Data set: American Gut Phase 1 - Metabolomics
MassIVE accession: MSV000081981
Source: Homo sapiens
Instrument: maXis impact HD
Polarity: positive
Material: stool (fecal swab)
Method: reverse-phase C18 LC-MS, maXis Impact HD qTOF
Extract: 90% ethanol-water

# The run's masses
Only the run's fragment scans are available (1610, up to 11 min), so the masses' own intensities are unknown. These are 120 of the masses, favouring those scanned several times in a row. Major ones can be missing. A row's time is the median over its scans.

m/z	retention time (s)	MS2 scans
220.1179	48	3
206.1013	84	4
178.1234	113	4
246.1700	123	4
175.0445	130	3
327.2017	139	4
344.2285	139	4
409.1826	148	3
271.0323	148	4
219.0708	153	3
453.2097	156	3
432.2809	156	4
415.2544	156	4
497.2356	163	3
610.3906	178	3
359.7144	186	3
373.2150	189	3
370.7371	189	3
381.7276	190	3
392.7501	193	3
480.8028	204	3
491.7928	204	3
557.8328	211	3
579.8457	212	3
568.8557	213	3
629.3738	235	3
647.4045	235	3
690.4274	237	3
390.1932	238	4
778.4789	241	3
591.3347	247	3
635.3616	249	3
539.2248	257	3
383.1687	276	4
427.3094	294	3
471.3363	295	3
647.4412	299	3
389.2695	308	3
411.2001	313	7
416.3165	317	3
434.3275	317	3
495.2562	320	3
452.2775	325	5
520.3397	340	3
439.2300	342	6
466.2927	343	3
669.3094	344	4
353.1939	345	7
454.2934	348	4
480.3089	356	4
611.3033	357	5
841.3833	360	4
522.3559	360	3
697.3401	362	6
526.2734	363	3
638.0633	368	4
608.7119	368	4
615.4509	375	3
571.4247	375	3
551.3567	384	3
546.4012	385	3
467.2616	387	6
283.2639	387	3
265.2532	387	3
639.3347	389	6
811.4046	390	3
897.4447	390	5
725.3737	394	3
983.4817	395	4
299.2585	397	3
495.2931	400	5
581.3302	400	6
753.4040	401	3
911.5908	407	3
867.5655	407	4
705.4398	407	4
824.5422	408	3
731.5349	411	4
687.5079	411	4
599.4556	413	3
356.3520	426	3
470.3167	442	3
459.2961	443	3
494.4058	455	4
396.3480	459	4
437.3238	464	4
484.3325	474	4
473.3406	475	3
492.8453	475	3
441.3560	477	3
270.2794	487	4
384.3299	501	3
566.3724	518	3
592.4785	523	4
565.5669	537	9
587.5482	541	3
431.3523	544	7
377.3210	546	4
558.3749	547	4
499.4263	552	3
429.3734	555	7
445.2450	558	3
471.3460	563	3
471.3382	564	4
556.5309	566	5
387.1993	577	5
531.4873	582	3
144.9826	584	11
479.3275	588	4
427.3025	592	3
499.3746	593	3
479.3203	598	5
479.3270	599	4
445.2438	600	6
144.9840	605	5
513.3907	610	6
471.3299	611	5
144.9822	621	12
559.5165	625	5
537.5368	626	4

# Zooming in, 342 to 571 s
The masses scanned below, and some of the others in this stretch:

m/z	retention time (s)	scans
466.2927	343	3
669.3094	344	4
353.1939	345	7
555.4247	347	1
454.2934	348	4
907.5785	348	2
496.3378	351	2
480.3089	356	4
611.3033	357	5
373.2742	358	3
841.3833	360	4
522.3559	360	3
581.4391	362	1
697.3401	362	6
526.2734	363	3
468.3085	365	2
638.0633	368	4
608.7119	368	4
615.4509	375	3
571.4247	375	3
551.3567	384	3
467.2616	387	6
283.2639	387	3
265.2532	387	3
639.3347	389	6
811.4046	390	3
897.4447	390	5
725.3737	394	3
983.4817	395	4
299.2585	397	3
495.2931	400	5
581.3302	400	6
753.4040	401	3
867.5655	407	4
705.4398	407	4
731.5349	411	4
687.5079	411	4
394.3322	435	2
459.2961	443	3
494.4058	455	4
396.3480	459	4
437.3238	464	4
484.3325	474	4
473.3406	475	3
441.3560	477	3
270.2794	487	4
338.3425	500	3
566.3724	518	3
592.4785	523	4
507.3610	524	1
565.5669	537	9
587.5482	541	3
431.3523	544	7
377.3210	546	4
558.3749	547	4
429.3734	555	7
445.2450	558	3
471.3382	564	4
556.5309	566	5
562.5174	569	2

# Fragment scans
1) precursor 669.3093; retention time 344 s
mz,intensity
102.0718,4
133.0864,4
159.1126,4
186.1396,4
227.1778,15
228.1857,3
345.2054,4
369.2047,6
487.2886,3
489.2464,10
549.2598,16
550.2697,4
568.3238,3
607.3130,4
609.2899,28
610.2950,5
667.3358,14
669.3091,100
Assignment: The ion is C31H50NaO14+. Confidence 0.91.
Peaks:
- 186.1396 = C14H18+•
- 345.2054 = C19H30NaO4+
- 369.2047 = C21H30NaO4+
- 489.2464 = C25H38NaO8+ loss of C6H12O6
- 607.3130 = C30H48NaO11+ loss of CH2O3
- 609.2899 = C29H46NaO12+ loss of C2H4O2
- 669.3091 = C31H50NaO14+ precursor

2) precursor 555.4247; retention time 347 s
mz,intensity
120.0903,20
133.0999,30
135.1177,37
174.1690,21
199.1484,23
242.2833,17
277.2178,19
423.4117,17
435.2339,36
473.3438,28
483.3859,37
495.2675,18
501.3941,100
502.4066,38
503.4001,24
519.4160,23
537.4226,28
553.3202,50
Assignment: Mass differences fit 3 H2O to 501.3941. Small ions: 135.1177 C10H15+.

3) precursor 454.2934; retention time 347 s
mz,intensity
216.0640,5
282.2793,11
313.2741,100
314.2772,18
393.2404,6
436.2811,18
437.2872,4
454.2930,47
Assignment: LPE 16:0, C21H44NO7P, [M+H]+; lysophosphatidylethanolamine by its class-specific fragments.
Peaks:
- 216.0640 = C5H15NO6P+
- 282.2793 = C18H36NO+ loss of C3H9O6P
- 313.2741 = C19H37O3+ loss of C2H8NO4P
- 393.2404 = C19H38O6P+ loss of C2H7NO
- 436.2811 = C21H43NO6P+ loss of H2O
- 454.2930 = C21H45NO7P+ precursor

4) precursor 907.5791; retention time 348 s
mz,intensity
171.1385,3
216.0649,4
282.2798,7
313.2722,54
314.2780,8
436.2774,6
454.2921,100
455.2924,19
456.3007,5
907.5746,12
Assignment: Elutes with scan 3, and together they fit one molecule, C21H44NO7P, as [M+H]+ there and [2M+H]+ here. The ion is then C42H89N2O14P2+.
Peaks:
- 282.2798 = C18H36NO+
- 456.3007 = C21H48NO5P2+
- 907.5746 = C42H89N2O14P2+ precursor

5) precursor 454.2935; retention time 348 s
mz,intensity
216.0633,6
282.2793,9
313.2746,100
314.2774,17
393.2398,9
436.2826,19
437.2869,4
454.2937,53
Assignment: Level 3: LPE 16:0 | C21H44NO7P | [M+H]+.
Peaks:
- 216.0633 = C5H15NO6P+
- 282.2793 = C18H36NO+ loss of C3H9O6P
- 313.2746 = C19H37O3+ loss of C2H8NO4P
- 393.2398 = C19H38O6P+ loss of C2H7NO
- 436.2826 = C21H43NO6P+ loss of H2O
- 454.2937 = C21H45NO7P+ precursor

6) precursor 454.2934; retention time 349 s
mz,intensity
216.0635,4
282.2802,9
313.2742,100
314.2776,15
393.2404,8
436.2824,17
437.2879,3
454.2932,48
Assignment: Lipid: LPE 16:0 (C21H44NO7P, [M+H]+). Branching and the place of the chain on the backbone are not determined.
Peaks:
- 282.2802 = C18H36NO+ loss of C3H9O6P
- 313.2742 = C19H37O3+ loss of C2H8NO4P
- 393.2404 = C19H38O6P+ loss of C2H7NO
- 436.2824 = C21H43NO6P+ loss of H2O
- 454.2932 = C21H45NO7P+ precursor

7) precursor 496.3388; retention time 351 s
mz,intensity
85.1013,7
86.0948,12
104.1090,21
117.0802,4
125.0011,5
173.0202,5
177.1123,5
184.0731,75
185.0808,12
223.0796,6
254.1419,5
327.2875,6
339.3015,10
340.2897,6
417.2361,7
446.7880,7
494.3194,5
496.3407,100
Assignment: The ion is C24H51NO7P+. Confidence 1.00. Likely class: Glycerophospholipids.
Peaks:
- 85.1013 = C6H13+
- 125.0011 = C2H6O4P+
- 184.0731 = C5H15NO4P+
- 185.0808 = C9H13O4+
- 496.3407 = C24H51NO7P+ precursor

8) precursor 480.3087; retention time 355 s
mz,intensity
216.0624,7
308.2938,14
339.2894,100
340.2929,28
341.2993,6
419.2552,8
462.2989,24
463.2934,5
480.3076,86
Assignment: LPE 18:1, C23H46NO7P, [M+H]+; lysophosphatidylethanolamine by its class-specific fragments.
Peaks:
- 216.0624 = C5H15NO6P+
- 308.2938 = C20H38NO+ loss of C3H9O6P
- 339.2894 = C21H39O3+ loss of C2H8NO4P
- 419.2552 = C21H40O6P+ loss of C2H7NO
- 462.2989 = C23H45NO6P+ loss of H2O
- 480.3076 = C23H47NO7P+ precursor

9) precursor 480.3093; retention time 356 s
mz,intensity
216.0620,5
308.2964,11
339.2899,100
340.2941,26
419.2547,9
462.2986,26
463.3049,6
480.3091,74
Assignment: Lipid: LPE 18:1 (C23H46NO7P, [M+H]+).
Peaks:
- 308.2964 = C20H38NO+ loss of C3H9O6P
- 339.2899 = C21H39O3+ loss of C2H8NO4P
- 419.2547 = C21H40O6P+ loss of C2H7NO
- 462.2986 = C23H45NO6P+ loss of H2O
- 480.3091 = C23H47NO7P+ precursor

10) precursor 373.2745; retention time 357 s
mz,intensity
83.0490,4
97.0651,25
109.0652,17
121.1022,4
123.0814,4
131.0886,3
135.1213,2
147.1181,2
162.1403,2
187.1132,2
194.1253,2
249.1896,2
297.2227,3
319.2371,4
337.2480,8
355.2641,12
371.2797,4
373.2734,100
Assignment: The ion is C24H37O3+. Confidence 0.99.
Peaks:
- 83.0490 = C5H7O+
- 97.0651 = C6H9O+
- 109.0652 = C7H9O+
- 121.1022 = C9H13+
- 123.0814 = C8H11O+
- 147.1181 = C11H15+
- 187.1132 = C13H15O+ loss of C11H22O2
- 297.2227 = C21H29O+ loss of C3H8O2
- 355.2641 = C24H35O2+ loss of H2O
- 373.2734 = C24H37O3+ precursor
Structure candidates for C24H36O3 [M+H]+, most likely first:
- CC(=O)OCC(C)C1CCC2C3CCC4=CC(=O)CCC4(C)C3CCC12C, p=0.10
- CC1(C)OCC(C2CCC3C4CCC5=CC(=O)CCC5(C)C4CCC23C)O1, p=0.05
- CC(C)OCC(=O)C1CCC2C3CCC4=CC(=O)CCC4(C)C3CCC12C, p=0.05
- not listed, p=0.80

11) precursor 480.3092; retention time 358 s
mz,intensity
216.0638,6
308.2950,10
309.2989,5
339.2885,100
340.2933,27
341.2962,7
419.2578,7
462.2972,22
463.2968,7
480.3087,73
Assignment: [M+H]+ of LPE 18:1, C23H46NO7P (rule-based lipid annotation).
Peaks:
- 216.0638 = C5H15NO6P+
- 308.2950 = C20H38NO+ loss of C3H9O6P
- 339.2885 = C21H39O3+ loss of C2H8NO4P
- 419.2578 = C21H40O6P+ loss of C2H7NO
- 462.2972 = C23H45NO6P+ loss of H2O
- 480.3087 = C23H47NO7P+ precursor

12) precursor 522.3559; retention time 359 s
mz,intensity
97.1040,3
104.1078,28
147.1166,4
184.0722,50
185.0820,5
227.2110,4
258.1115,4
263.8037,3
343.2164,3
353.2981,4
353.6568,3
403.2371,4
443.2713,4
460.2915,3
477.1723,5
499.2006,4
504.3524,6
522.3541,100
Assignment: LPC 18:1, C26H52NO7P, [M+H]+; lysophosphatidylcholine by its class-specific fragments. Double-bond position and branching are not determined.
Peaks:
- 104.1078 = C5H14NO+
- 147.1166 = C11H15+
- 185.0820 = C9H13O4+
- 522.3541 = C26H53NO7P+ precursor

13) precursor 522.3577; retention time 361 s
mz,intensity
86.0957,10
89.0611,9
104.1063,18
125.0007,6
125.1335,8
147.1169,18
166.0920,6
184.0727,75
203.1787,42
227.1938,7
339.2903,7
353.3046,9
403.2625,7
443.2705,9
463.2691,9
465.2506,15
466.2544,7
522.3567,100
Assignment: [M+H]+ of LPC 18:1, C26H52NO7P (rule-based lipid annotation).
Peaks:
- 86.0957 = C5H12N+
- 104.1063 = C5H14NO+
- 125.0007 = C2H6O4P+
- 125.1335 = C9H17+
- 147.1169 = C11H15+
- 184.0727 = C5H15NO4P+
- 203.1787 = C15H23+
- 339.2903 = C21H39O3+ loss of C5H14NO4P
- 353.3046 = C22H41O3+ loss of C4H12NO4P
- 403.2625 = C21H40O5P+ loss of C5H13NO2
- 522.3567 = C26H53NO7P+ precursor

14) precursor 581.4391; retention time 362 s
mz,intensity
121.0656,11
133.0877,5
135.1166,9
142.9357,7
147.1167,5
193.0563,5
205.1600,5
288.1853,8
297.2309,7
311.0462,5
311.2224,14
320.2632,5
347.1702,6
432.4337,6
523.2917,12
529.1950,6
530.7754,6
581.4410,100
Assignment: The ion is C32H62NaO7+. Another ion of the same compound would help confirm this.

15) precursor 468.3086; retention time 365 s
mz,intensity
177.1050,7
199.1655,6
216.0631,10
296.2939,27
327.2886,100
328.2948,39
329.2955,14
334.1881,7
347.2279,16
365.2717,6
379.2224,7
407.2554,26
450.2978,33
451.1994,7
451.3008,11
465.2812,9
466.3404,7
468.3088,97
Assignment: lysophosphatidylethanolamine; LPE 17:0; C22H46NO7P; [M+H]+.
Peaks:
- 216.0631 = C5H15NO6P+
- 296.2939 = C19H38NO+ loss of C3H9O6P
- 327.2886 = C20H39O3+ loss of C2H8NO4P
- 365.2717 = C22H37O4+
- 407.2554 = C20H40O6P+ loss of C2H7NO
- 450.2978 = C22H45NO6P+ loss of H2O
- 468.3088 = C22H47NO7P+ precursor

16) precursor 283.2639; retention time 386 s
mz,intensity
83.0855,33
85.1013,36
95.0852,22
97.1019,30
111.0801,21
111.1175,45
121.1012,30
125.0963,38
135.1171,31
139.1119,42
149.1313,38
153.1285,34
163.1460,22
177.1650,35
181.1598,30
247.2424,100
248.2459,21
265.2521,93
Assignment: The ion is C18H35O2+. Confidence 1.00.
Peaks:
- 83.0855 = C6H11+
- 85.1013 = C6H13+ loss of C12H22O2
- 95.0852 = C7H11+ loss of C11H24O2
- 97.1019 = C7H13+ loss of C11H22O2
- 111.0801 = C7H11O+ loss of C11H24O
- 111.1175 = C8H15+ loss of C10H20O2
- 121.1012 = C9H13+
- 125.0963 = C8H13O+ loss of C10H22O
- 135.1171 = C10H15+
- 139.1119 = C9H15O+ loss of C9H20O
- 153.1285 = C10H17O+ loss of C8H18O
- 181.1598 = C12H21O+ loss of C6H14O
- 247.2424 = C18H31+ loss of 2 H2O
- 265.2521 = C18H33O+ loss of H2O

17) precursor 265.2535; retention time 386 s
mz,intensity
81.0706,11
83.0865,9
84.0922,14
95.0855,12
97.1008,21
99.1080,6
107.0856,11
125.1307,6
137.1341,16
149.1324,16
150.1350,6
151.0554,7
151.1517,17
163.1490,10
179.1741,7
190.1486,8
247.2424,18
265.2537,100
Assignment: The ion is C18H33O+. Confidence 0.99.
Peaks:
- 81.0706 = C6H9+ loss of C12H24O
- 83.0865 = C6H11+ loss of C12H22O
- 95.0855 = C7H11+ loss of C11H22O
- 97.1008 = C7H13+ loss of C11H20O
- 107.0856 = C8H11+ loss of C10H22O
- 149.1324 = C11H17+ loss of C7H16O
- 163.1490 = C12H19+ loss of C6H14O
- 247.2424 = C18H31+ loss of H2O
- 265.2537 = C18H33O+ precursor

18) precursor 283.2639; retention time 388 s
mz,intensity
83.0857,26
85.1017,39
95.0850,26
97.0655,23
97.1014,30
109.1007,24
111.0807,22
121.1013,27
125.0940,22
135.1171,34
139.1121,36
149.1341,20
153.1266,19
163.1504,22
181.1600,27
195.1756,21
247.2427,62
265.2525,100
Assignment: The ion is C18H35O2+. Confidence 1.00.
Peaks:
- 83.0857 = C6H11+
- 85.1017 = C6H13+ loss of C12H22O2
- 95.0850 = C7H11+ loss of C11H24O2
- 97.0655 = C6H9O+ loss of C12H26O
- 97.1014 = C7H13+ loss of C11H22O2
- 109.1007 = C8H13+ loss of C10H22O2
- 111.0807 = C7H11O+ loss of C11H24O
- 121.1013 = C9H13+
- 135.1171 = C10H15+
- 139.1121 = C9H15O+ loss of C9H20O
- 181.1600 = C12H21O+ loss of C6H14O
- 195.1756 = C13H23O+ loss of C5H12O
- 247.2427 = C18H31+ loss of 2 H2O
- 265.2525 = C18H33O+ loss of H2O

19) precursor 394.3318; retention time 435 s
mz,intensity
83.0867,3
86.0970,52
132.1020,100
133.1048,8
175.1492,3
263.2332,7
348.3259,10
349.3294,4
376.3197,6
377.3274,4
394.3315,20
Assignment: The ion is C24H44NO3+. Confidence 1.00.
Peaks:
- 86.0970 = C5H12N+
- 132.1020 = C6H14NO2+
- 348.3259 = C23H42NO+ loss of CH2O2
- 376.3197 = C24H42NO2+ loss of H2O
- 394.3315 = C24H44NO3+ precursor

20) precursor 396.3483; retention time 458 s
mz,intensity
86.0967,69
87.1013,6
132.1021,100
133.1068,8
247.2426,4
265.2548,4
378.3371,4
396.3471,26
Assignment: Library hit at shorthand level: FA 18:1 amide of leucine | C24H45NO3 | [M+H]+.
Peaks:
- 86.0967 = C5H12N+
- 132.1021 = C6H14NO2+
- 247.2426 = C18H31+ loss of C6H15NO3
- 265.2548 = C18H33O+ loss of C6H13NO2
- 396.3471 = C24H46NO3+ precursor

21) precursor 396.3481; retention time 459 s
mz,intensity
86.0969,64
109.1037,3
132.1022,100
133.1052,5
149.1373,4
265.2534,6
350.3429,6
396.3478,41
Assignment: C24H45NO3, seen as [M+H]+: FA 18:1 amide of leucine. The chain is known only by its carbons and double bonds.
Peaks:
- 86.0969 = C5H12N+
- 132.1022 = C6H14NO2+
- 265.2534 = C18H33O+ loss of C6H13NO2
- 350.3429 = C23H44NO+ loss of CH2O2
- 396.3478 = C24H46NO3+ precursor

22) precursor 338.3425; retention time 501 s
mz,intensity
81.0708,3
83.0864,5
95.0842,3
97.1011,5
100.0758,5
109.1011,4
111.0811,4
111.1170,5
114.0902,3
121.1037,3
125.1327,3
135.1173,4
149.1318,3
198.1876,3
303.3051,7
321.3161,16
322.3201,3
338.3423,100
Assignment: Likely formula C22H43NO ([M+H]+, ion C22H44NO+). Confidence 0.97.
Peaks:
- 81.0708 = C6H9+
- 83.0864 = C6H11+
- 97.1011 = C7H13+
- 100.0758 = C5H10NO+
- 109.1011 = C8H13+
- 111.0811 = C7H11O+
- 111.1170 = C8H15+
- 125.1327 = C9H17+
- 135.1173 = C10H15+
- 303.3051 = C22H39+ loss of H2O + NH3
- 321.3161 = C22H41O+ loss of NH3
- 338.3423 = C22H44NO+ precursor

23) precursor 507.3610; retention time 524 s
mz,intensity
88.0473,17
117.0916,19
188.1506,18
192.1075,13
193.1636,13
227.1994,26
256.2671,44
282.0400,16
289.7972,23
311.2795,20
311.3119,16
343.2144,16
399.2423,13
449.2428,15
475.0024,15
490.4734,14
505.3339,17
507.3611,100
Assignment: Small ions: 117.0916 C6H13O2+.

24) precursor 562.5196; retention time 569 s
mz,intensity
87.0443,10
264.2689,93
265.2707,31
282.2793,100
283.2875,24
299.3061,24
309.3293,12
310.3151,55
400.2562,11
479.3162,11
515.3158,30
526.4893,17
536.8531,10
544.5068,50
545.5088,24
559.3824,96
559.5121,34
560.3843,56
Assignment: The fragments point to ceramide: Cer 18:1;O2/18:2, C36H67NO3, [M+H]+.
Peaks:
- 87.0443 = C4H7O2+
- 264.2689 = C18H34N+
- 282.2793 = C18H36NO+
- 544.5068 = C36H66NO2+ loss of H2O

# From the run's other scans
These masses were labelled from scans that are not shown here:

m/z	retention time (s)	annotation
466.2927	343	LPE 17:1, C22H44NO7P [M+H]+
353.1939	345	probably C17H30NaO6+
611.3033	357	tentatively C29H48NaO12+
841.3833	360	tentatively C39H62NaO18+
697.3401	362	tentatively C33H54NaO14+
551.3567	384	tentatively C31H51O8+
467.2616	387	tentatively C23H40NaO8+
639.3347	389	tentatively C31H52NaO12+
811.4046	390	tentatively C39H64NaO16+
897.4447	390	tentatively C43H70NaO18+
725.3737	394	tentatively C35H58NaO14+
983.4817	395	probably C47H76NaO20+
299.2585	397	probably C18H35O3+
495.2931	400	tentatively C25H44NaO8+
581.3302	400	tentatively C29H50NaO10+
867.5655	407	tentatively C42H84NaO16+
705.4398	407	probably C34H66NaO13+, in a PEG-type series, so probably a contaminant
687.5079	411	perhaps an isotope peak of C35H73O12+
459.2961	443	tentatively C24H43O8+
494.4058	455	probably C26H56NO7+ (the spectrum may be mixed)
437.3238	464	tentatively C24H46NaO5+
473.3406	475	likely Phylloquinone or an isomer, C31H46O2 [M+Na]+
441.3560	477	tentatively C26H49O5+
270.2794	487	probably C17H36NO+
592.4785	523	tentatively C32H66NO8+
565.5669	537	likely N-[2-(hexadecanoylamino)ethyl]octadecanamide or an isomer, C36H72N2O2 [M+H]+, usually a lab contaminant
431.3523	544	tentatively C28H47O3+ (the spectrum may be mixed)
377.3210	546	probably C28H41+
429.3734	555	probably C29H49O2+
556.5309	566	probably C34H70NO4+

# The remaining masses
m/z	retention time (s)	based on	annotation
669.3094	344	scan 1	C31H50NaO14+
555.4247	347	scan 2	no label
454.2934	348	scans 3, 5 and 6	LPE 16:0, C21H44NO7P [M+H]+
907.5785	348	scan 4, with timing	probably [2M+H]+ of the molecule that gives 454.2934 (LPE 16:0)
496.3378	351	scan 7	C24H51NO7P+
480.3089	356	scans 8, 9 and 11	LPE 18:1, C23H46NO7P [M+H]+
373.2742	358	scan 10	C24H37O3+
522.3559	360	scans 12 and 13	LPC 18:1, C26H52NO7P [M+H]+
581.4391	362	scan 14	probably C32H62NaO7+
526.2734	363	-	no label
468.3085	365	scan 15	LPE 17:0, C22H46NO7P [M+H]+
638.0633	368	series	likely an ethoxylated polymer, one of a series with steps of C2H4O
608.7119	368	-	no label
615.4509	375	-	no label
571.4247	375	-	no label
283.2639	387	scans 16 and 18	C18H35O2+
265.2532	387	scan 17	C18H33O+
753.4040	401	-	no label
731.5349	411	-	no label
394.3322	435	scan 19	C24H44NO3+
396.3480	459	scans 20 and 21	putatively FA 18:1 amide of leucine, C24H45NO3 [M+H]+
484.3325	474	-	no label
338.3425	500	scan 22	probably C22H43NO [M+H]+
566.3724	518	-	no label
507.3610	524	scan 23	no label
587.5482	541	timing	probably [M+Na]+ of the molecule that gives 565.5669 (likely N-[2-(hexadecanoylamino)ethyl]octadecanamide or an isomer), usually a lab contaminant
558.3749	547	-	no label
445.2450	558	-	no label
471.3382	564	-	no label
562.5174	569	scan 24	Cer 18:1;O2/18:2, C36H67NO3 [M+H]+

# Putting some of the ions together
- At 348 s, 2 masses probably come from one molecule, LPE 16:0 (C21H44NO7P): 454.2934 [M+H]+ and 907.5785 [2M+H]+.
- At 537 s, 2 masses probably come from one molecule, likely N-[2-(hexadecanoylamino)ethyl]octadecanamide or an isomer (C36H72N2O2), usually a lab contaminant: 565.5669 [M+H]+ and 587.5482 [M+Na]+.